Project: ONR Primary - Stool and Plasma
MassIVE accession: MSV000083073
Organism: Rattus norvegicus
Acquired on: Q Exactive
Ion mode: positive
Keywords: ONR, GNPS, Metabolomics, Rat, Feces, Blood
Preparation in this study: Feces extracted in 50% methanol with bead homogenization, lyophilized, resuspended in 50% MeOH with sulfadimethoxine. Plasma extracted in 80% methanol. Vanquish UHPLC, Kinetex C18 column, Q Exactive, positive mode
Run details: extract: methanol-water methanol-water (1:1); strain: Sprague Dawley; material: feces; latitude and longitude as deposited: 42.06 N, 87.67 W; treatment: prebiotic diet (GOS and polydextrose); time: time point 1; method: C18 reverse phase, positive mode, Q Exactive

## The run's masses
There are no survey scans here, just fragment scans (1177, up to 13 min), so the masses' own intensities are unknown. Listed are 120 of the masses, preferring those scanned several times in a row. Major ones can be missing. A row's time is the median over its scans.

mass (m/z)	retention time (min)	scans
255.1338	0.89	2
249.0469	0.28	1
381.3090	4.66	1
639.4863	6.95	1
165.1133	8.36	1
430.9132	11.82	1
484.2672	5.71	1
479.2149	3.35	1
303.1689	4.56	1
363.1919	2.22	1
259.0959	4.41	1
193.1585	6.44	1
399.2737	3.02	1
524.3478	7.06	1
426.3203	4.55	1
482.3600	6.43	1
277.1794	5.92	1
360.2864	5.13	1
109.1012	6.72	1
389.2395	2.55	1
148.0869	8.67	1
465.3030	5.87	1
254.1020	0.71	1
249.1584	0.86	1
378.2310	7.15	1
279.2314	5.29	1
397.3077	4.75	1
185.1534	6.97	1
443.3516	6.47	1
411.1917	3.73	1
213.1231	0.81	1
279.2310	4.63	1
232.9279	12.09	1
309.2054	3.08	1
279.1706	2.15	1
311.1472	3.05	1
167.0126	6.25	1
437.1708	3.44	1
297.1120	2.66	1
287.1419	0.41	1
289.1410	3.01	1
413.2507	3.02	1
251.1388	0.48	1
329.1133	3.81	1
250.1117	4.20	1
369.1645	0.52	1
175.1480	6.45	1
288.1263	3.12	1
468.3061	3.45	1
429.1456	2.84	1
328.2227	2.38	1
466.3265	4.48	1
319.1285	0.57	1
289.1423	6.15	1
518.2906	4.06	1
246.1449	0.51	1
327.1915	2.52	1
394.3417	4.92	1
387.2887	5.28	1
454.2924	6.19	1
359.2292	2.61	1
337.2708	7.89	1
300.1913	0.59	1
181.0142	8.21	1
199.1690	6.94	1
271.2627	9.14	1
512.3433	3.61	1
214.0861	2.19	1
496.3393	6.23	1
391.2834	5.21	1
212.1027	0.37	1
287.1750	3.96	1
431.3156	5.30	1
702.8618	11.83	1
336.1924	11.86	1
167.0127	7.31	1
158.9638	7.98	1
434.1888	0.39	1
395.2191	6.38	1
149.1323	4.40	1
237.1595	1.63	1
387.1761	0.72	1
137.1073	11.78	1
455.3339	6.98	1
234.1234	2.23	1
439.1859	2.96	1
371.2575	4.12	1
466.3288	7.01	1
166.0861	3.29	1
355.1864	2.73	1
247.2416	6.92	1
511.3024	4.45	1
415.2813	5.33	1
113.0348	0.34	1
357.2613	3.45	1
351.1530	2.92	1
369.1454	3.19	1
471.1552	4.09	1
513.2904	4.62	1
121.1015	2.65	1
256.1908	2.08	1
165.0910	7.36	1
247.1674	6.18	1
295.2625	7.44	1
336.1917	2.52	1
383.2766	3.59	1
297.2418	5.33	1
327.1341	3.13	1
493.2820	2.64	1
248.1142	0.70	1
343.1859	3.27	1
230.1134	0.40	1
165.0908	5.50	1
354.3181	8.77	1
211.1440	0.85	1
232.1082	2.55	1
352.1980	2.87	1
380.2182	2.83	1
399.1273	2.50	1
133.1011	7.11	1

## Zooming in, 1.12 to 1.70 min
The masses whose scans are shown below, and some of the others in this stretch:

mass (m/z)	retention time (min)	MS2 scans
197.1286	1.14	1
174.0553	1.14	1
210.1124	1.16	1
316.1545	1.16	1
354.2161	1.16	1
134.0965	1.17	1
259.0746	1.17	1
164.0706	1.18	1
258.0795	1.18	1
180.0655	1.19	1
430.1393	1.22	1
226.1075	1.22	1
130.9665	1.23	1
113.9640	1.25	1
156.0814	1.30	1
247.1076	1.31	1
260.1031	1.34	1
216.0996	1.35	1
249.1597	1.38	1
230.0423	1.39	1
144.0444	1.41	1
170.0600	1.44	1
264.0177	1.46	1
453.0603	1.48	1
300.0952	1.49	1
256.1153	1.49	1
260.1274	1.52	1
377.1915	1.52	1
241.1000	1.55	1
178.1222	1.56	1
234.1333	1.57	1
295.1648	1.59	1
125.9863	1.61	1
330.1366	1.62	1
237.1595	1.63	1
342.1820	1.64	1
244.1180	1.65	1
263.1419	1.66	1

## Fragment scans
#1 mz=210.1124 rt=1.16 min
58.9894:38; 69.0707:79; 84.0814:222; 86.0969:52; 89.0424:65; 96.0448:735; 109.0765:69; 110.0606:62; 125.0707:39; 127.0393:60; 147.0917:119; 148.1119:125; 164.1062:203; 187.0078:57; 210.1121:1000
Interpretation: Ion formula C11H16NO3+; adduct and structure open.
Structure candidates for C11H15NO3 [M+H]+, most likely first: CCC(C)C(C(=O)O)n1ccccc1=O (in silico) 0.15; 2-(2-formylpyrrol-1-yl)-3-methylpentanoic acid, CCC(C)C(C(=O)O)n1cccc1C=O 0.05; not listed 0.80
Fragment ions: 69.0707 C5H9+; 84.0814 C5H10N+; 86.0969 C5H12N+; 96.0448 C5H6NO+; 110.0606 C6H8NO+; 127.0393 C6H7O3+; 148.1119 C10H14N+; 210.1121 precursor

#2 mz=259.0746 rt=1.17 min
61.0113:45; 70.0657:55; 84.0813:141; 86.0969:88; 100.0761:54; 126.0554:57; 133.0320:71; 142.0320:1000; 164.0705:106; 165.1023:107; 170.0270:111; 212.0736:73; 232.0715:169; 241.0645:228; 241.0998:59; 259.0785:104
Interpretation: Ion formula C10H15N2O4S+; adduct and structure open.
Fragment ions: 61.0113 C2H5S+; 70.0657 C4H8N+; 84.0813 C5H10N+; 86.0969 C5H12N+; 100.0761 C5H10NO+; 126.0554 C6H8NO2+; 133.0320 C5H9O2S+; 142.0320 C6H8NOS+; 164.0705 C9H10NO2+; 165.1023 C9H13N2O+; 170.0270 C7H8NO2S+; 241.0645 C10H13N2O3S+

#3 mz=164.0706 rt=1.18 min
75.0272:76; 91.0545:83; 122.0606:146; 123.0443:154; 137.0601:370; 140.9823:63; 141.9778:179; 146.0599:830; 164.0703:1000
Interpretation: Ion formula C9H10NO2+; adduct and structure open.
Fragment ions: 91.0545 C7H7+; 122.0606 C7H8NO+; 123.0443 C7H7O2+; 137.0601 C8H9O2+; 146.0599 C9H8NO+; 164.0703 precursor

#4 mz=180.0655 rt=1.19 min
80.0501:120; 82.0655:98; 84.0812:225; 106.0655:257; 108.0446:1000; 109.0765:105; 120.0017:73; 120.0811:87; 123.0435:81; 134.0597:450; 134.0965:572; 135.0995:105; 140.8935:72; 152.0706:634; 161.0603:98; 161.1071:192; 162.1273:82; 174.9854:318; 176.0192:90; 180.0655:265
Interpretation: Ion formula C9H10NO3+; adduct and structure open.
Fragment ions: 80.0501 C5H6N+; 82.0655 C5H8N+; 106.0655 C7H8N+; 108.0446 C6H6NO+; 123.0435 C7H7O2+; 134.0597 C8H8NO+; 152.0706 C8H10NO2+; 180.0655 precursor

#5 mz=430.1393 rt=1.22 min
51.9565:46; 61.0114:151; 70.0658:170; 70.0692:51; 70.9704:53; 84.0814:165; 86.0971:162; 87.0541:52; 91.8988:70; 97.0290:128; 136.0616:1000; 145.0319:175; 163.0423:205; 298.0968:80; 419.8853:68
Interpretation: Ion C16H24N5O7S+, likely [M+H]+ of C16H23N5O7S; structure open. Likely class: 5'-deoxyribonucleosides.
Structure candidates for C16H23N5O7S [M+H]+, most likely first: CSCC1OC(n2cnc3c(NC4OC(CO)C(O)C4O)ncnc32)C(O)C1O (in silico) 0.20; not listed 0.80
Fragment ions: 61.0114 C2H5S+; 70.0658 C4H8N+; 84.0814 C5H10N+; 86.0971 C5H12N+; 97.0290 C5H5O2+; 145.0319 C6H9O2S+; 163.0423 C6H11O3S+; 298.0968 C11H16N5O3S+

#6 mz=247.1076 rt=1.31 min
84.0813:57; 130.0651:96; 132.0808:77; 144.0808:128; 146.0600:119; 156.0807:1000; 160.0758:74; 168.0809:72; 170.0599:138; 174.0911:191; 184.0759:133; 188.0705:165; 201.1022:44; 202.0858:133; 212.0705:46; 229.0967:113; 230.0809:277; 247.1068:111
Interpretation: Ion C13H15N2O3+, likely [M+H]+ of C13H14N2O3; structure open.
Structure candidates for C13H14N2O3 [M+H]+, most likely first: O=C(O)C1Cc2c([nH]c3ccccc23)C(CO)N1 0.43; 2-amino-5-(1H-indol-3-yl)-4-oxopentanoic acid, NC(CC(=O)Cc1c[nH]c2ccccc12)C(=O)O 0.04; not listed 0.53
Fragment ions: 84.0813 C5H10N+; 130.0651 C9H8N+; 132.0808 C9H10N+; 144.0808 C10H10N+; 146.0600 C9H8NO+; 156.0807 C11H10N+; 160.0758 C10H10NO+; 168.0809 C12H10N+; 170.0599 C11H8NO+; 174.0911 C11H12NO+; 184.0759 C12H10NO+; 188.0705 C11H10NO2+; 201.1022 C12H13N2O+; 202.0858 C12H12NO2+; 212.0705 C13H10NO2+; 229.0967 C13H13N2O2+; 230.0809 C13H12NO3+; 247.1068 precursor

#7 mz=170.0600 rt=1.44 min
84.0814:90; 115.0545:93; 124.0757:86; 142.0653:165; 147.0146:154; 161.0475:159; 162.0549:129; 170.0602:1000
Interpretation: Ion formula C11H8NO+; adduct and structure open. This scan alone may not settle the call.

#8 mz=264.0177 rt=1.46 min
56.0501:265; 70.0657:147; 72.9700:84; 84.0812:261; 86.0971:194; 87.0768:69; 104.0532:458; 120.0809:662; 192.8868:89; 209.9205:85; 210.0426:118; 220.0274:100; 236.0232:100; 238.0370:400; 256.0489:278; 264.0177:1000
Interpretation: Mass differences fit CO to 236.0232, CO2 to 220.0274. Fragments with one fitting formula: 70.0657 C4H8N+, 56.0501 C3H6N+.

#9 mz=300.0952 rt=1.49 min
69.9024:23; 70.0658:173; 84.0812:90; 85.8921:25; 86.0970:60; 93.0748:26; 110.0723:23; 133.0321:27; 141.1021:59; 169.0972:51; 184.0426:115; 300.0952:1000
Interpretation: Fragments with one fitting formula: 86.0970 C5H12N+, 84.0812 C5H10N+, 70.0658 C4H8N+.

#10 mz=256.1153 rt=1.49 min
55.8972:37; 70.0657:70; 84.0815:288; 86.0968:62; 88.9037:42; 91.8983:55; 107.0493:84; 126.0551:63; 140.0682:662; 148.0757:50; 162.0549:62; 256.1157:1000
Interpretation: Tentative composition C10H19NNaO5+.
Fragment ions: 70.0657 C4H8N+; 84.0815 C5H10N+; 86.0968 C5H12N+; 107.0493 C7H7O+; 126.0551 C6H8NO2+; 140.0682 C5H11NNaO2+; 148.0757 C9H10NO+; 256.1157 precursor

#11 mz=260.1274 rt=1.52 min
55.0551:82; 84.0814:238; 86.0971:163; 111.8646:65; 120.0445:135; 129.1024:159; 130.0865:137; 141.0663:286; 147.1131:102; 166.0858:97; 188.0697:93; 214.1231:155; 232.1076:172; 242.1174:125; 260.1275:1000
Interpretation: Mass differences fit H2O to 242.1174, CH2O2 to 214.1231. Fragments with one fitting formula: 130.0865 C6H12NO2+, 129.1024 C6H13N2O+, 86.0971 C5H12N+, 84.0814 C5H10N+.

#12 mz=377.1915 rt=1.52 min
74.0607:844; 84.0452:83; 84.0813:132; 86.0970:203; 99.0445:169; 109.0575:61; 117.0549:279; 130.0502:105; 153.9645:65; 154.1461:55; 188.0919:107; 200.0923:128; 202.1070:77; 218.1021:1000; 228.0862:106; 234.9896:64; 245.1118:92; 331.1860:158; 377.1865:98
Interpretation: Ion C16H29N2O8+, likely [M+H]+ of C16H28N2O8; structure open.
Fragment ions: 74.0607 C3H8NO+; 84.0452 C4H6NO+; 84.0813 C5H10N+; 86.0970 C5H12N+; 99.0445 C5H7O2+; 117.0549 C5H9O3+; 130.0502 C5H8NO3+; 188.0919 C8H14NO4+; 200.0923 C9H14NO4+; 202.1070 C9H16NO4+; 218.1021 C9H16NO5+; 228.0862 C10H14NO5+; 331.1860 C15H27N2O6+

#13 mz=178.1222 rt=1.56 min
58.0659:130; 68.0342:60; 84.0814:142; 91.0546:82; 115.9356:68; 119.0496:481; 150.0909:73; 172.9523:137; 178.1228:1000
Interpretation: Ion formula C11H16NO+; adduct and structure open.
Structure candidates for C11H16NO [M]+, most likely first: (2-formylphenyl)methyl-trimethylazanium, C[N+](C)(C)Cc1ccccc1C=O 0.25; [(E)-2-(4-hydroxyphenyl)ethenyl]-trimethylazanium, C[N+](C)(C)C=Cc1ccc(O)cc1 0.06; trimethyl(phenacyl)azanium, C[N+](C)(C)CC(=O)c1ccccc1 0.05; trimethyl-(4-methylbenzoyl)azanium, Cc1ccc(C(=O)[N+](C)(C)C)cc1 0.04; not listed 0.60
Fragment ions: 58.0659 C3H8N+; 84.0814 C5H10N+; 91.0546 C7H7+; 119.0496 C8H7O+; 150.0909 C9H12NO+; 178.1228 precursor

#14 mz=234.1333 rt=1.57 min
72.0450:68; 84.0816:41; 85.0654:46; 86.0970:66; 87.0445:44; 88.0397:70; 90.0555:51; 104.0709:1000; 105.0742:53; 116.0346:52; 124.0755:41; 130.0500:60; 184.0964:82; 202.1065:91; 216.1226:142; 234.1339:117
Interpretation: Tentatively Methyl pantothenate, COC(=O)CCNC(=O)C(O)C(C)(C)CO (C10H19NO5, [M+H]+).
Structure candidates for C10H19NO5 [M+H]+, most likely first: Methyl pantothenate, COC(=O)CCNC(=O)C(O)C(C)(C)CO 0.64; not listed 0.36
Fragment ions: 72.0450 C3H6NO+; 84.0816 C5H10N+; 85.0654 C5H9O+; 86.0970 C5H12N+; 87.0445 C4H7O2+; 88.0397 C3H6NO2+; 90.0555 C3H8NO2+; 104.0709 C4H10NO2+; 116.0346 C4H6NO3+; 124.0755 C7H10NO+; 130.0500 C5H8NO3+; 184.0964 C9H14NO3+; 216.1226 C10H18NO4+; 234.1339 precursor

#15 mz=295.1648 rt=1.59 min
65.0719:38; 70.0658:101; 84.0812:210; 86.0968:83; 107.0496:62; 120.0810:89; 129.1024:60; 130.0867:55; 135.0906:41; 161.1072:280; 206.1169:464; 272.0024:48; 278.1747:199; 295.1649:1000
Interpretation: Tentative composition C15H23N2O4+.
Fragment ions: 70.0658 C4H8N+; 84.0812 C5H10N+; 86.0968 C5H12N+; 107.0496 C7H7O+; 120.0810 C8H10N+; 129.1024 C6H13N2O+; 130.0867 C6H12NO2+; 161.1072 C10H13N2+; 295.1649 precursor

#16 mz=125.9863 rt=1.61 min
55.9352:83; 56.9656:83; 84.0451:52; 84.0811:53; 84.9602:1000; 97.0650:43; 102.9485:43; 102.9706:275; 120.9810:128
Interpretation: Probably not a sample metabolite as such: calcium adduct ion, CaC3H4NO2+.

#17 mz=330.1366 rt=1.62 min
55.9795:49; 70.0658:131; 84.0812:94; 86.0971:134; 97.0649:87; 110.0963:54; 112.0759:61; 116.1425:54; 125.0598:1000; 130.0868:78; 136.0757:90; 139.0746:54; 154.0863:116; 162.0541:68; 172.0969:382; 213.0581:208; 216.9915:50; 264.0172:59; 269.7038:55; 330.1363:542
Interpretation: Tentative composition C15H24NO5S+.
Fragment ions: 70.0658 C4H8N+; 84.0812 C5H10N+; 86.0971 C5H12N+; 97.0649 C6H9O+; 110.0963 C7H12N+; 112.0759 C6H10NO+; 125.0598 C7H9O2+; 130.0868 C6H12NO2+; 136.0757 C8H10NO+; 139.0746 C8H11O2+; 154.0863 C8H12NO2+; 172.0969 C8H14NO3+; 213.0581 C10H13O3S+; 330.1363 precursor

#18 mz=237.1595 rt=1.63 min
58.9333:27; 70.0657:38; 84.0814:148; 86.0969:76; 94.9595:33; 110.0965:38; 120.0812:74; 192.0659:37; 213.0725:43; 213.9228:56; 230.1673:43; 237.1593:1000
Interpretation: Ion formula C13H21N2O2+; adduct and structure open.
Fragment ions: 70.0657 C4H8N+; 84.0814 C5H10N+; 86.0969 C5H12N+; 110.0965 C7H12N+; 120.0812 C8H10N+; 237.1593 precursor

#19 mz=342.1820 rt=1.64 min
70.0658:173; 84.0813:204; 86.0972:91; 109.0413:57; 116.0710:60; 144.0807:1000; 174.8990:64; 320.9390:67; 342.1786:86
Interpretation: Fragments with one fitting formula: 144.0807 C10H10N+, 116.0710 C5H10NO2+, 86.0972 C5H12N+, 84.0813 C5H10N+, 70.0658 C4H8N+. Candidate ion formulas, none certain: C19H24N3O3+ 0.14; C17H29NO4P+ 0.11.

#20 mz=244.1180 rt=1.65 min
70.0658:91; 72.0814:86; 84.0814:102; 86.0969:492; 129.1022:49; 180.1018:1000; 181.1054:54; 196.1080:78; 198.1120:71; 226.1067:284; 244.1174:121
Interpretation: Ion C11H18NO5+, likely [M+H]+ of C11H17NO5; structure open.
Fragment ions: 70.0658 C4H8N+; 72.0814 C4H10N+; 84.0814 C5H10N+; 86.0969 C5H12N+; 180.1018 C10H14NO2+; 198.1120 C10H16NO3+; 226.1067 C11H16NO4+; 244.1174 precursor

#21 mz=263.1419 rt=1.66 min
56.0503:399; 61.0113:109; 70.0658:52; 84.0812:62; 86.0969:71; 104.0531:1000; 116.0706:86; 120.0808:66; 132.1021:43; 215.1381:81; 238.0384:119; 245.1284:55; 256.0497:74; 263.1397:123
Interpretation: Ion C11H23N2O3S+, likely [M+H]+ of C11H22N2O3S; structure open. Likely class: Carboxylic acids and derivatives.
Fragment ions: 56.0503 C3H6N+; 61.0113 C2H5S+; 70.0658 C4H8N+; 84.0812 C5H10N+; 86.0969 C5H12N+; 104.0531 C4H10NS+; 116.0706 C5H10NO2+; 120.0808 C8H10N+; 132.1021 C6H14NO2+; 263.1397 precursor

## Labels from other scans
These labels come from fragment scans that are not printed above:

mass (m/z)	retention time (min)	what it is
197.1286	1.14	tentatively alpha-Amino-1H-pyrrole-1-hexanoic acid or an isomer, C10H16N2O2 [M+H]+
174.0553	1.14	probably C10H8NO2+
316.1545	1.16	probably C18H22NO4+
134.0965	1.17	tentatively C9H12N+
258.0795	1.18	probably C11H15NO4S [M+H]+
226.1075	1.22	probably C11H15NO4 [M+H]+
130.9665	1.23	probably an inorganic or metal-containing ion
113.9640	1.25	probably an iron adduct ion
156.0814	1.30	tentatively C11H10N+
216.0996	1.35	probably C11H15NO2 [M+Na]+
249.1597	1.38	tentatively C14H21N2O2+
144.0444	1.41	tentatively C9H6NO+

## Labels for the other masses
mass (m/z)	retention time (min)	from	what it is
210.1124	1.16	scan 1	C11H16NO3+
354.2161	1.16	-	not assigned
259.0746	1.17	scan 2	C10H15N2O4S+
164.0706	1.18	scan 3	C9H10NO2+
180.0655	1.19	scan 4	C9H10NO3+
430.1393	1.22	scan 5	probably C16H23N5O7S [M+H]+
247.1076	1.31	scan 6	probably C13H14N2O3 [M+H]+
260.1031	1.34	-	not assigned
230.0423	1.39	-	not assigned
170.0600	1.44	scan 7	probably C11H8NO+
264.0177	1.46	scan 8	not assigned
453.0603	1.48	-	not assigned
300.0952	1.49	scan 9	not assigned
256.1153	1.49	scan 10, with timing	probably [M+Na]+ of the molecule that gives 234.1333 (tentatively Methyl pantothenate)
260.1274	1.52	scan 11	not assigned
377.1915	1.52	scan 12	probably C16H28N2O8 [M+H]+
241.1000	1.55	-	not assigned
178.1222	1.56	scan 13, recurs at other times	C11H16NO+ (perhaps background, or a peak's tail)
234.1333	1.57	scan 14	tentatively Methyl pantothenate, C10H19NO5 [M+H]+
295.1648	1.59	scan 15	tentatively C15H23N2O4+
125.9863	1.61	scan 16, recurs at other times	probably a calcium adduct ion (perhaps background, or a peak's tail)
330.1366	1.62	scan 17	tentatively C15H24NO5S+
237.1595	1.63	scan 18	C13H21N2O2+
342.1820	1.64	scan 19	not assigned
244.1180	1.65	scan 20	probably C11H17NO5 [M+H]+
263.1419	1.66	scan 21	probably C11H22N2O3S [M+H]+

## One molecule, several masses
- At 1.57 min, 2 masses probably come from one molecule, tentatively Methyl pantothenate (C10H19NO5): 234.1333 [M+H]+ and 256.1153 [M+Na]+.